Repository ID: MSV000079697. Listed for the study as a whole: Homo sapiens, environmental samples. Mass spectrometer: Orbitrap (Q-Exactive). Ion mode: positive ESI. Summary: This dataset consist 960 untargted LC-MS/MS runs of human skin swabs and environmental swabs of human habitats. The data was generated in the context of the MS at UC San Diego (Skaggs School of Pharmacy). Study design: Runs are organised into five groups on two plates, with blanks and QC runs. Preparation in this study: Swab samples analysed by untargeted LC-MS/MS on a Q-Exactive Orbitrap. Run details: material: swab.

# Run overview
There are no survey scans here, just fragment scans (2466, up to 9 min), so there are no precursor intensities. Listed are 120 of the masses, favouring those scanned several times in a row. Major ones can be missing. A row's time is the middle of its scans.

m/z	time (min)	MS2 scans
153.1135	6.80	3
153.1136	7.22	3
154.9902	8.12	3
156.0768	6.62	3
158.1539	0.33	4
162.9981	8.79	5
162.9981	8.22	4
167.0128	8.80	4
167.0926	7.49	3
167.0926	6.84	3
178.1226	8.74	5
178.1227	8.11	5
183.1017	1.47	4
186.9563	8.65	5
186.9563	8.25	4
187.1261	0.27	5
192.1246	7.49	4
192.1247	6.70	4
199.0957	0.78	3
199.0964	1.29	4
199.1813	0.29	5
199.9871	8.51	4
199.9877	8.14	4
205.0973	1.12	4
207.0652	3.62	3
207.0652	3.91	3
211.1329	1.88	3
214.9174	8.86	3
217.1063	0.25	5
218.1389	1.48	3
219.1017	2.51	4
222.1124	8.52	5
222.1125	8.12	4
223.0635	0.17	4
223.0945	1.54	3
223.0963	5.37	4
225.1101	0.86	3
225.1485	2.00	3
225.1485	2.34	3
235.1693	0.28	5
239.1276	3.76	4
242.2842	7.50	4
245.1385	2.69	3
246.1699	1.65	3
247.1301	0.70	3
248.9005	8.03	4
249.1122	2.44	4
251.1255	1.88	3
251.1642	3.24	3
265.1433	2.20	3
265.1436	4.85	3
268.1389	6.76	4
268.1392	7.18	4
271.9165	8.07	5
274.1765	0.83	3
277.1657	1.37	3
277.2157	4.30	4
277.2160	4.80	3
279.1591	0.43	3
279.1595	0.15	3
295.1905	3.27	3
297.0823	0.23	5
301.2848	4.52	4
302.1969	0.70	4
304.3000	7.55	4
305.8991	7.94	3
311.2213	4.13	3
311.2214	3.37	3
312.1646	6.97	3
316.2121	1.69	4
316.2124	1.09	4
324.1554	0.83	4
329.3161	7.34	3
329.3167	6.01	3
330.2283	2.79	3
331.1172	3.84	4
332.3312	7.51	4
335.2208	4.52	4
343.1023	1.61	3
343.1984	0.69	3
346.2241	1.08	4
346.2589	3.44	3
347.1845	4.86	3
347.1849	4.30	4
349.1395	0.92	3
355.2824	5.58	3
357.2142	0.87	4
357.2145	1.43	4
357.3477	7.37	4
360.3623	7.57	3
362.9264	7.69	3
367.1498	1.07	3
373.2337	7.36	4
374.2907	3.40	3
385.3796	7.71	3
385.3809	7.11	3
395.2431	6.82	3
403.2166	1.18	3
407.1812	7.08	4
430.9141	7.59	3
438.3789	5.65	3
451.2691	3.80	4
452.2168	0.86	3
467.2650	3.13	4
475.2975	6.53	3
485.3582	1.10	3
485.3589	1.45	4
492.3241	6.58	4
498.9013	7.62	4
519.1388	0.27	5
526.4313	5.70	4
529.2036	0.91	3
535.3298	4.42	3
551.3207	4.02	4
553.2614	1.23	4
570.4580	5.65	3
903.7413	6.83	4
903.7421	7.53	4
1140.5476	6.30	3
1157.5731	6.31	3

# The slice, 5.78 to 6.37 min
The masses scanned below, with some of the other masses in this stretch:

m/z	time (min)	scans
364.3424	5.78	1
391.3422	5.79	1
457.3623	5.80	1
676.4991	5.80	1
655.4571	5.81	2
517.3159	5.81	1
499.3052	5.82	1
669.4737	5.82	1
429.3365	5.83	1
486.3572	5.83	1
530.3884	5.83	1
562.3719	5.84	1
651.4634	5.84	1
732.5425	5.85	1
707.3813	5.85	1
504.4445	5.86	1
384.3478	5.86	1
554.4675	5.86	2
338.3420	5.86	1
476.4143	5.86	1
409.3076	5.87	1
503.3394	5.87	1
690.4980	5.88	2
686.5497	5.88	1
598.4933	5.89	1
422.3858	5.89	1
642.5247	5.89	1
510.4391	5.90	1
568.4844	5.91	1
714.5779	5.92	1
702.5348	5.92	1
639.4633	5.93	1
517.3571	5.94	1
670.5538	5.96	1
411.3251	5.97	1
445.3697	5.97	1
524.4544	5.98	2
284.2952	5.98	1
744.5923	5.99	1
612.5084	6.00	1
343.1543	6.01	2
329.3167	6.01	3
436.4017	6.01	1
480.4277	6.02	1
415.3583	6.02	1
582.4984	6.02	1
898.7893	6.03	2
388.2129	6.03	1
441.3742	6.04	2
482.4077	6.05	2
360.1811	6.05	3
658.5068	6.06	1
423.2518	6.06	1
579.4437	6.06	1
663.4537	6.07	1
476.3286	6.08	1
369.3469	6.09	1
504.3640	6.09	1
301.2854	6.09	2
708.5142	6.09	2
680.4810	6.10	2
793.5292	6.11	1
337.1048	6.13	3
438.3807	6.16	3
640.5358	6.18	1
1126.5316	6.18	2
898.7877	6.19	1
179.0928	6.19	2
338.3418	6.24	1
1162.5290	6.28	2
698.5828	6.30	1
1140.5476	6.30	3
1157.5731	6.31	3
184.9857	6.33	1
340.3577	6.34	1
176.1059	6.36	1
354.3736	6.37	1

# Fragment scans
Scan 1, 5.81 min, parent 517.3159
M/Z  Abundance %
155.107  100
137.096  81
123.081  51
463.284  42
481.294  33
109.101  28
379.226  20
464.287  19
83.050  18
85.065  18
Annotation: Ion C30H45O7+, likely [M+H]+ of C30H44O7; structure open.
Assigned peaks:
- 481.294 C30H41O5+ (loss of 2 H2O)
- 463.284 C30H39O4+ (loss of 3 H2O)
- 155.107 C9H15O2+
- 137.096 C9H13O+
- 109.101 C8H13+
- 85.065 C5H9O+
- 83.050 C5H7O+
Possible structures for C30H44O7 [M+H]+ (probability):
- 0.17 Cucurbitacin D, CC(C)(O)C=CC(=O)C(C)(O)C1C(O)CC2(C)C3CC=C4C(CC(O)C(=O)C4(C)C)C3(C)C(=O)CC12C
- 0.05 Saponaceolide O, C=C1CCC(CCC2CCC3(OC2)OC2(O)CCC3(C)OC2(C)C)C(C)(C)C1C(=O)CC1=CCOC1=O
- 0.78 something else

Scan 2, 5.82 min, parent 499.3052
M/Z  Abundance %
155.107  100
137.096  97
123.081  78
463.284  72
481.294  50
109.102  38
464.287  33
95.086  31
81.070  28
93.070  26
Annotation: Comes out with scan 1, and the two masses fit one molecule, C30H44O7, as [M+H]+ there and [M+H-H2O]+ here. The ion is then C30H43O6+.
Assigned peaks:
- 481.294 C30H41O5+ (loss of H2O)
- 463.284 C30H39O4+ (loss of 2 H2O)
- 155.107 C9H15O2+
- 137.096 C9H13O+
- 109.102 C8H13+
- 95.086 C7H11+
- 93.070 C7H9+
- 81.070 C6H9+

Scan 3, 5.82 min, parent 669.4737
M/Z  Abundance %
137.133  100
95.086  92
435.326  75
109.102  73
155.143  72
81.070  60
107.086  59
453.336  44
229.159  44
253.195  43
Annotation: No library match. Tentative formulas, best first: C41H65O7+ 0.87. Top candidate: [M+H]+ of C41H64O7. If C41H65O7+: peaks explained: 453.336 C30H45O3+, 435.326 C30H43O2+, 253.195 C19H25+, 229.159 C16H21O+, 155.143 C10H19O+, 137.133 C10H17+, 109.102 C8H13+, 107.086 C8H11+, 95.086 C7H11+, 81.070 C6H9+.

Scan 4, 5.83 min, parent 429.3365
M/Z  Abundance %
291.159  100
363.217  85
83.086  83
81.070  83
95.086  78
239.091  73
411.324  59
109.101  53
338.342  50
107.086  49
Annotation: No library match. Formula: undetermined. Small ions: 109.101 C8H13+, 107.086 C8H11+, 95.086 C7H11+, 83.086 C6H11+, 81.070 C6H9+.

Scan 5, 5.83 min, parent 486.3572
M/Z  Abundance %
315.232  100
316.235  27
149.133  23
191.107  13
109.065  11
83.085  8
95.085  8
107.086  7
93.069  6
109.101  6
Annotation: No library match. Tentative formulas, best first: C30H48NO4+ 0.87. If C30H48NO4+: assigned product ions: 315.232 C21H31O2+, 191.107 C12H15O2+, 149.133 C11H17+, 109.101 C8H13+, 109.065 C7H9O+, 107.086 C8H11+, 95.085 C7H11+, 93.069 C7H9+, 83.085 C6H11+.

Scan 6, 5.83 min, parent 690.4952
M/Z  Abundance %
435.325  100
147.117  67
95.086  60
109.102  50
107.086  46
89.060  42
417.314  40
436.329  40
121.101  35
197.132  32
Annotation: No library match. Formula: undetermined. Small ions: 147.117 C11H15+, 109.102 C8H13+, 107.086 C8H11+, 95.086 C7H11+, 89.060 C4H9O2+.

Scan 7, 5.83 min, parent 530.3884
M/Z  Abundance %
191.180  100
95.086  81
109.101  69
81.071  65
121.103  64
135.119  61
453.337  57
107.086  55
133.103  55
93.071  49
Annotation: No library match. Formula: undetermined. Small ions: 109.101 C8H13+, 107.086 C8H11+, 95.086 C7H11+.

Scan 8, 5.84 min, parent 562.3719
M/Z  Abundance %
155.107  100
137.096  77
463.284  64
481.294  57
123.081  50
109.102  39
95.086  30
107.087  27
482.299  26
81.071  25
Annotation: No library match. Formula: undetermined. Small ions: 155.107 C9H15O2+, 137.096 C9H13O+, 109.102 C8H13+, 95.086 C7H11+, 81.071 C6H9+.

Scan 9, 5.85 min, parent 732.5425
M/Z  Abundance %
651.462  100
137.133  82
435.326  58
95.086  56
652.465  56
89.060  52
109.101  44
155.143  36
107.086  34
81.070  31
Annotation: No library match. Formula: undetermined. Small ions: 155.143 C10H19O+, 137.133 C10H17+, 109.101 C8H13+, 107.086 C8H11+, 95.086 C7H11+, 89.060 C4H9O2+, 81.070 C6H9+.

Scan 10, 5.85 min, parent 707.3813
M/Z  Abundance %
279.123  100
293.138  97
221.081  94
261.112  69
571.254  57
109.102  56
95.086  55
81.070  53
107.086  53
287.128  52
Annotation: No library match. Formula: undetermined. Small ions: 109.102 C8H13+, 107.086 C8H11+, 95.086 C7H11+, 81.070 C6H9+.

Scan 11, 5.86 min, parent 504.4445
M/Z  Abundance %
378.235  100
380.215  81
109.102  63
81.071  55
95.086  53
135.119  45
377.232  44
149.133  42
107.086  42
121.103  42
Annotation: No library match. Formula: undetermined. Small ions: 149.133 C11H17+, 109.102 C8H13+, 107.086 C8H11+, 95.086 C7H11+, 81.071 C6H9+.

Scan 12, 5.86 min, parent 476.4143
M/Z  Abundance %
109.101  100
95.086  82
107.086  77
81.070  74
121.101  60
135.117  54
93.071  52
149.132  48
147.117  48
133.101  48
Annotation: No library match. Formula: undetermined. Small ions: 149.132 C11H17+, 147.117 C11H15+, 135.117 C10H15+, 109.101 C8H13+, 107.086 C8H11+, 95.086 C7H11+, 81.070 C6H9+.

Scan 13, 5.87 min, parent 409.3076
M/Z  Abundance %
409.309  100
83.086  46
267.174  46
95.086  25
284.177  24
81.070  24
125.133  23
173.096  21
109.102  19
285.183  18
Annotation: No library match. Formula: undetermined. Small ions: 125.133 C9H17+, 109.102 C8H13+, 95.086 C7H11+, 83.086 C6H11+, 81.070 C6H9+.

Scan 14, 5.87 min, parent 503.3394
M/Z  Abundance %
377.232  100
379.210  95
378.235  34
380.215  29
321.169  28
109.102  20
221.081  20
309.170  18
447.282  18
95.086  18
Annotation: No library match. Formula: undetermined. Small ions: 109.102 C8H13+, 95.086 C7H11+.

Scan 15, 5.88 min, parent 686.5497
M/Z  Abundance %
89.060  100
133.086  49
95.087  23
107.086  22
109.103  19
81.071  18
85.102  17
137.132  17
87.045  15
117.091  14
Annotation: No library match. Formula: undetermined. Small ions: 137.132 C10H17+, 117.091 C6H13O2+, 107.086 C8H11+, 89.060 C4H9O2+, 87.045 C4H7O2+, 85.102 C6H13+.

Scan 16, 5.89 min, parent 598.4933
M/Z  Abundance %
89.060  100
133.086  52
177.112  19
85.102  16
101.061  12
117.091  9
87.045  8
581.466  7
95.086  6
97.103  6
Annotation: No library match. Formula: undetermined. Small ions: 117.091 C6H13O2+, 95.086 C7H11+, 89.060 C4H9O2+, 87.045 C4H7O2+, 85.102 C6H13+.

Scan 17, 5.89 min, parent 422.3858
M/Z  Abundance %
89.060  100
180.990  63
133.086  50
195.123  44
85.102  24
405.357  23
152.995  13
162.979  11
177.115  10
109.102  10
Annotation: Tentatively 2-[2-[2-(2-pentadecoxyethoxy)ethoxy]ethoxy]ethanol, CCCCCCCCCCCCCCCOCCOCCOCCOCCO or a related isomer (C23H48O5, [M+NH4]+).
Assigned peaks:
- 405.357 C23H49O5+ (loss of NH3)
- 195.123 C8H19O5+
- 109.102 C8H13+
- 85.102 C6H13+
Possible structures for C23H48O5 [M+NH4]+ (probability):
- 0.42 2-[2-[2-(2-pentadecoxyethoxy)ethoxy]ethoxy]ethanol, CCCCCCCCCCCCCCCOCCOCCOCCOCCO
- 0.58 something else

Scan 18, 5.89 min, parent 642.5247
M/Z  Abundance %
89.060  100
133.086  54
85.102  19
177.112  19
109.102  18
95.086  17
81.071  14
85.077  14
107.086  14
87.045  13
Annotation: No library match. Formula: undetermined. Small ions: 109.102 C8H13+, 107.086 C8H11+, 95.086 C7H11+, 89.060 C4H9O2+, 87.045 C4H7O2+, 85.102 C6H13+, 85.077 C4H9N2+, 81.071 C6H9+.

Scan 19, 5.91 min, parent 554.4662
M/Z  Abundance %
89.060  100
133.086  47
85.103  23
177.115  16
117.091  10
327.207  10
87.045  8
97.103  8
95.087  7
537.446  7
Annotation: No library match. Formula: undetermined. Small ions: 117.091 C6H13O2+, 89.060 C4H9O2+.

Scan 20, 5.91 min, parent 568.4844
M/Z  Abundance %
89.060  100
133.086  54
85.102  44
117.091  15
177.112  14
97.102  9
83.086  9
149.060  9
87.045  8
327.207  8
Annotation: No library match. Formula: undetermined. Small ions: 117.091 C6H13O2+, 97.102 C7H13+, 89.060 C4H9O2+, 85.102 C6H13+, 83.086 C6H11+.

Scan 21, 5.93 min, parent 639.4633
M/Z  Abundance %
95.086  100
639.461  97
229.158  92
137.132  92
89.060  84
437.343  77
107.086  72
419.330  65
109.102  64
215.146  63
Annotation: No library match. Formula: undetermined. Small ions: 137.132 C10H17+, 109.102 C8H13+, 107.086 C8H11+, 95.086 C7H11+, 89.060 C4H9O2+.

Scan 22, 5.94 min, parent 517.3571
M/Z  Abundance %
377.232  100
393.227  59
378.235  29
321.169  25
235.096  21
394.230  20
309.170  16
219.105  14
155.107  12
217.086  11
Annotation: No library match. Formula: undetermined. Small ions: 155.107 C9H15O2+.

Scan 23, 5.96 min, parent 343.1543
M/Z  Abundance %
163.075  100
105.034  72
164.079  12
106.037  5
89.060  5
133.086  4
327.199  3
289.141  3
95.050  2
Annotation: [M+H]+ of C20H22O5; best candidate, uncertain: Di(propylene glycol) dibenzoate, CC(COCC(C)OC(=O)c1ccccc1)OC(=O)c1ccccc1. Likely class: Benzene and substituted derivatives.
Assigned peaks:
- 163.075 C10H11O2+
- 105.034 C7H5O+
Possible structures for C20H22O5 [M+H]+ (probability):
- 0.61 Di(propylene glycol) dibenzoate, CC(COCC(C)OC(=O)c1ccccc1)OC(=O)c1ccccc1
- 0.11 2-(2-benzoyloxypropoxy)propyl benzoate, CC(COC(=O)c1ccccc1)OCC(C)OC(=O)c1ccccc1
- 0.10 3-(3-benzoyloxypropoxy)propyl benzoate, O=C(OCCCOCCCOC(=O)c1ccccc1)c1ccccc1
- 0.09 2-(1-benzoyloxypropan-2-yloxy)propyl benzoate, CC(COC(=O)c1ccccc1)OC(C)COC(=O)c1ccccc1
- 0.09 something else

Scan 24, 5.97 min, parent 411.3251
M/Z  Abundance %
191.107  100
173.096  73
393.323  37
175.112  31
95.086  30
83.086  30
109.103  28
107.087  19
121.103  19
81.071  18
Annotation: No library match. Formula: undetermined. Small ions: 95.086 C7H11+, 83.086 C6H11+.

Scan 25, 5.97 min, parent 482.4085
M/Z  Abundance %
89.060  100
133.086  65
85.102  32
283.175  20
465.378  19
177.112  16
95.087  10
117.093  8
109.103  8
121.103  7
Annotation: Ion C25H56NO7+, likely [M+NH4]+ of C25H52O7; structure open. Likely class: Organooxygen compounds.
Assigned peaks:
- 465.378 C25H53O7+ (loss of NH3)
- 283.175 C12H27O7+
- 85.102 C6H13+

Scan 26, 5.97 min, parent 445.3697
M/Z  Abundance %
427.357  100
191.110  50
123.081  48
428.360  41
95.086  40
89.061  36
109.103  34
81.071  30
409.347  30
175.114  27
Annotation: Tentative composition C29H49O3+. A better scan would help confirm this.

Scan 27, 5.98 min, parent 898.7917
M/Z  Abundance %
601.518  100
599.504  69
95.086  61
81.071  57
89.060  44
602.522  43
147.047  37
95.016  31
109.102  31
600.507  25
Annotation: Tentative composition C57H104NO6+.
Assigned peaks:
- 601.518 C39H69O4+
- 599.504 C39H67O4+
- 109.102 C8H13+
- 95.086 C7H11+
- 81.071 C6H9+

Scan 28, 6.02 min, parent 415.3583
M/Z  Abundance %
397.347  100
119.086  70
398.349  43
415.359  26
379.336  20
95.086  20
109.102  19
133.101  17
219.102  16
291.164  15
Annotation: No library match. Formula: undetermined. Small ions: 119.086 C9H11+, 109.102 C8H13+, 95.086 C7H11+.

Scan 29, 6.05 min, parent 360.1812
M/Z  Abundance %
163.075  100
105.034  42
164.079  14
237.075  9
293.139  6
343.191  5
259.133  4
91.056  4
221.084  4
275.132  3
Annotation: Elutes with scan 23, and the two masses fit one molecule, C20H22O5, as [M+H]+ there and [M+NH4]+ here. So this ion is probably C20H26NO5+.
Assigned peaks:
- 293.139 C16H21O5+ (loss of C4H5N)
- 259.133 C16H19O3+
- 237.075 C12H13O5+
- 163.075 C10H11O2+
- 105.034 C7H5O+

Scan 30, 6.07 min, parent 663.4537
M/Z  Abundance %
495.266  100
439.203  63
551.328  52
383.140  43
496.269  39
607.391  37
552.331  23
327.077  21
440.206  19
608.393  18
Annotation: Putatively Tris(2,4-di-tert-butylphenyl)phosphate (C42H63O4P, [M+H]+): CC(C)(C)c1ccc(OP(=O)(Oc2ccc(C(C)(C)C)cc2C(C)(C)C)Oc2ccc(C(C)(C)C)cc2C(C)(C)C)c(C(C)(C)C)c1. Class: Organic acids and derivatives / Organic phosphoric acids and derivatives.
Assigned peaks:
- 607.391 C38H56O4P+ (loss of C4H8)
- 551.328 C34H48O4P+
- 495.266 C30H40O4P+
- 439.203 C26H32O4P+
- 383.140 C22H24O4P+
- 327.077 C18H16O4P+

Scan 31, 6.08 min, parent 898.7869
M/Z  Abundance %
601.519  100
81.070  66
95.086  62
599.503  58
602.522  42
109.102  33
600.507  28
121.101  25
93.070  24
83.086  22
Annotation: Level 3: TG 54:5 | C57H100O6 | [M+NH4]+. Only the total of carbons and double bonds is known.
Assigned peaks:
- 601.519 C39H69O4+
- 599.503 C39H67O4+
- 109.102 C8H13+
- 95.086 C7H11+
- 93.070 C7H9+
- 83.086 C6H11+
- 81.070 C6H9+

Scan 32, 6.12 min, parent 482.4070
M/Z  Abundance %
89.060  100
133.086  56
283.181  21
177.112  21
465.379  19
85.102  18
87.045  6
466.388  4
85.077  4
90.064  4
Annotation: Ion C25H56NO7+, likely [M+NH4]+ of C25H52O7; structure open. Likely class: Organooxygen compounds.
Assigned peaks:
- 465.379 C25H53O7+ (loss of NH3)
- 85.102 C6H13+

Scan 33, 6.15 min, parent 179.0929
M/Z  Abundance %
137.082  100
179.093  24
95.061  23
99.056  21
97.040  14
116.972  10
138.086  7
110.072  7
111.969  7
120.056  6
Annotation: Ion formula C8H11N4O+; adduct and structure open.
Assigned peaks:
- 179.093 C8H11N4O+ precursor
- 137.082 C6H9N4+ (loss of C2H2O)
- 120.056 C6H6N3+ (loss of C2H5NO)
- 110.072 C5H8N3+ (loss of C3H3NO)
- 99.056 C4H7N2O+ (loss of C4H4N2)
- 97.040 C4H5N2O+ (loss of C4H6N2)
- 95.061 C5H7N2+ (loss of C3H4N2O)

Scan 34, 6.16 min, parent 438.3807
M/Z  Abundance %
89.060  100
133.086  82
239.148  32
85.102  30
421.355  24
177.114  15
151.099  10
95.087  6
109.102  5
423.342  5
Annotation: Ion C23H52NO6+, likely [M+NH4]+ of C23H48O6; structure open. Likely class: Organooxygen compounds.
Assigned peaks:
- 421.355 C23H49O6+ (loss of NH3)
- 239.148 C10H23O6+
- 151.099 C9H13NO+•
- 109.102 C8H13+
- 85.102 C6H13+

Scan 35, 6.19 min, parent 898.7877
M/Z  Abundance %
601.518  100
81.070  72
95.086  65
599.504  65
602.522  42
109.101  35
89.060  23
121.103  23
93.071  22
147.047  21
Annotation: triacylglycerol; TG 54:5; C57H100O6; [M+NH4]+. Sum composition; the individual chains are not resolved.
Assigned peaks:
- 601.518 C39H69O4+
- 599.504 C39H67O4+
- 109.101 C8H13+
- 95.086 C7H11+
- 81.070 C6H9+

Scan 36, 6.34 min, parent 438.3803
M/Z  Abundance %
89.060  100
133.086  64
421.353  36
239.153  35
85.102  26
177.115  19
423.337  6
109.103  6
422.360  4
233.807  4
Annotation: Ion C23H52NO6+, likely [M+NH4]+ of C23H48O6; structure open. Likely class: Organooxygen compounds.
Assigned peaks:
- 421.353 C23H49O6+ (loss of NH3)
- 85.102 C6H13+

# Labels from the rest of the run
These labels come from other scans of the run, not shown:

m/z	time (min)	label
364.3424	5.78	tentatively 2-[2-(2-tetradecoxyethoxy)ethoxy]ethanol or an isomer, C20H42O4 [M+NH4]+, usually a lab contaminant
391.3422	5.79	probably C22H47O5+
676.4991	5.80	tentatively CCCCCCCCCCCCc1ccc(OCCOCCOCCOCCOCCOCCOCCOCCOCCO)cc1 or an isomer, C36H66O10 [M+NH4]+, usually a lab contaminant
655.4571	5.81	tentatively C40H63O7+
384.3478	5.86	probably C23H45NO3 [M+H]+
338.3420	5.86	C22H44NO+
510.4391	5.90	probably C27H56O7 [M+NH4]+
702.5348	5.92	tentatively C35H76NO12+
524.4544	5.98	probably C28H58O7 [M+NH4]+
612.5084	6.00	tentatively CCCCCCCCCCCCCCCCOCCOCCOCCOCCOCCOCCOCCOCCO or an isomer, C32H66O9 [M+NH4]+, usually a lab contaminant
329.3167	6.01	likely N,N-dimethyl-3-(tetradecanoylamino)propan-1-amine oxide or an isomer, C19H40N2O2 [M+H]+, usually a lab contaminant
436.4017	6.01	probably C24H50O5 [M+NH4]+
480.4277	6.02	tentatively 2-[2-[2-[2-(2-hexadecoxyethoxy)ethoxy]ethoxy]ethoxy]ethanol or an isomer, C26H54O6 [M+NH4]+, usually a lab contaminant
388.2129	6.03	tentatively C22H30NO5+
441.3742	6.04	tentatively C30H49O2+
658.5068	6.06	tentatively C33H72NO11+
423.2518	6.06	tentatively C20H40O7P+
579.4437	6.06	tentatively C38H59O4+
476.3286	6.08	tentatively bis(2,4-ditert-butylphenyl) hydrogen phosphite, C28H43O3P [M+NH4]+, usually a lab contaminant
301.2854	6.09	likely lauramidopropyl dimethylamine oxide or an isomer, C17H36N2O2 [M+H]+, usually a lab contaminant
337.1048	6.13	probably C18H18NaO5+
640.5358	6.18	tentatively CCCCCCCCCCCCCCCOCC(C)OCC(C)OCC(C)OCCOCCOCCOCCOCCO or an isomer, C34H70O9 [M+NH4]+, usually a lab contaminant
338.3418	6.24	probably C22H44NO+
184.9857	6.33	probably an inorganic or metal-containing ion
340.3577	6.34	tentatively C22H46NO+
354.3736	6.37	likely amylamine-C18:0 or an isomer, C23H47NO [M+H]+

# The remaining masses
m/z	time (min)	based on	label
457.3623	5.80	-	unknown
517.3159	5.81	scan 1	probably C30H44O7 [M+H]+
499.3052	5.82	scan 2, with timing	probably [M+H-H2O]+ of the molecule that gives 517.3159 (C30H44O7)
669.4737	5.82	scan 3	unknown
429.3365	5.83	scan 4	unknown
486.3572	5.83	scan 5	unknown
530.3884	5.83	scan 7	unknown
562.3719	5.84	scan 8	unknown
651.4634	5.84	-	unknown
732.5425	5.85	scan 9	unknown
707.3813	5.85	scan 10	unknown
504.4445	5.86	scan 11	unknown
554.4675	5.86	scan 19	unknown
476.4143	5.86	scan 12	unknown
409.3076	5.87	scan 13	unknown
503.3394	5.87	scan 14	unknown
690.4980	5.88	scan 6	unknown
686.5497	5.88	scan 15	unknown
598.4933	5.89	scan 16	unknown
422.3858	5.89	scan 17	tentatively 2-[2-[2-(2-pentadecoxyethoxy)ethoxy]ethoxy]ethanol or an isomer, C23H48O5 [M+NH4]+, usually a lab contaminant
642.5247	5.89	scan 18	unknown
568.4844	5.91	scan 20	unknown
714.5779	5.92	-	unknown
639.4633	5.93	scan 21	unknown
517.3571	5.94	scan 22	unknown
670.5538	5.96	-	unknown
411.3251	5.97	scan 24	unknown
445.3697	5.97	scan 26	tentatively C29H49O3+
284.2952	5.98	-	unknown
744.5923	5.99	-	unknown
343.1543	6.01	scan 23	tentatively Di(propylene glycol) dibenzoate, C20H22O5 [M+H]+, usually a lab contaminant
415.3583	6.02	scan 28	unknown
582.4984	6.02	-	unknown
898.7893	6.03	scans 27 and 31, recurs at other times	TG 54:5, C57H100O6 [M+NH4]+ (perhaps background, or a peak's tail)
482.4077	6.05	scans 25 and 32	probably C25H52O7 [M+NH4]+
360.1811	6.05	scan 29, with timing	probably [M+NH4]+ of the molecule that gives 343.1543 (tentatively Di(propylene glycol) dibenzoate), usually a lab contaminant
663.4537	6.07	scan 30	putatively Tris(2,4-di-tert-butylphenyl)phosphate, C42H63O4P [M+H]+, usually a lab contaminant
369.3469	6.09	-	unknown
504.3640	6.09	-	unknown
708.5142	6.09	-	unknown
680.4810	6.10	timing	probably [M+NH4]+ of the molecule that gives 663.4537 (putatively Tris(2,4-di-tert-butylphenyl)phosphate), usually a lab contaminant
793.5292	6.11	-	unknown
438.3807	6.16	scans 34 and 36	probably C23H48O6 [M+NH4]+
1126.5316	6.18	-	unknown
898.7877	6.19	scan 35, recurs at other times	TG 54:5, C57H100O6 [M+NH4]+ (perhaps background, or a peak's tail)
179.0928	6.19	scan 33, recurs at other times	C8H11N4O+ (perhaps background, or a peak's tail)
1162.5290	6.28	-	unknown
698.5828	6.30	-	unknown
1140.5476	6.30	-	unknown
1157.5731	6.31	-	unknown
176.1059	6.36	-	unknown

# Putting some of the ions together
- At 5.81 min, 2 masses probably come from one molecule, C30H44O7: 517.3159 [M+H]+ and 499.3052 [M+H-H2O]+.
- At 6.01 min, 2 masses probably come from one molecule, tentatively Di(propylene glycol) dibenzoate (C20H22O5), usually a lab contaminant: 343.1543 [M+H]+ and 360.1811 [M+NH4]+.
- At 6.07 min, 2 masses probably come from one molecule, putatively Tris(2,4-di-tert-butylphenyl)phosphate (C42H63O4P), usually a lab contaminant: 663.4537 [M+H]+ and 680.4810 [M+NH4]+.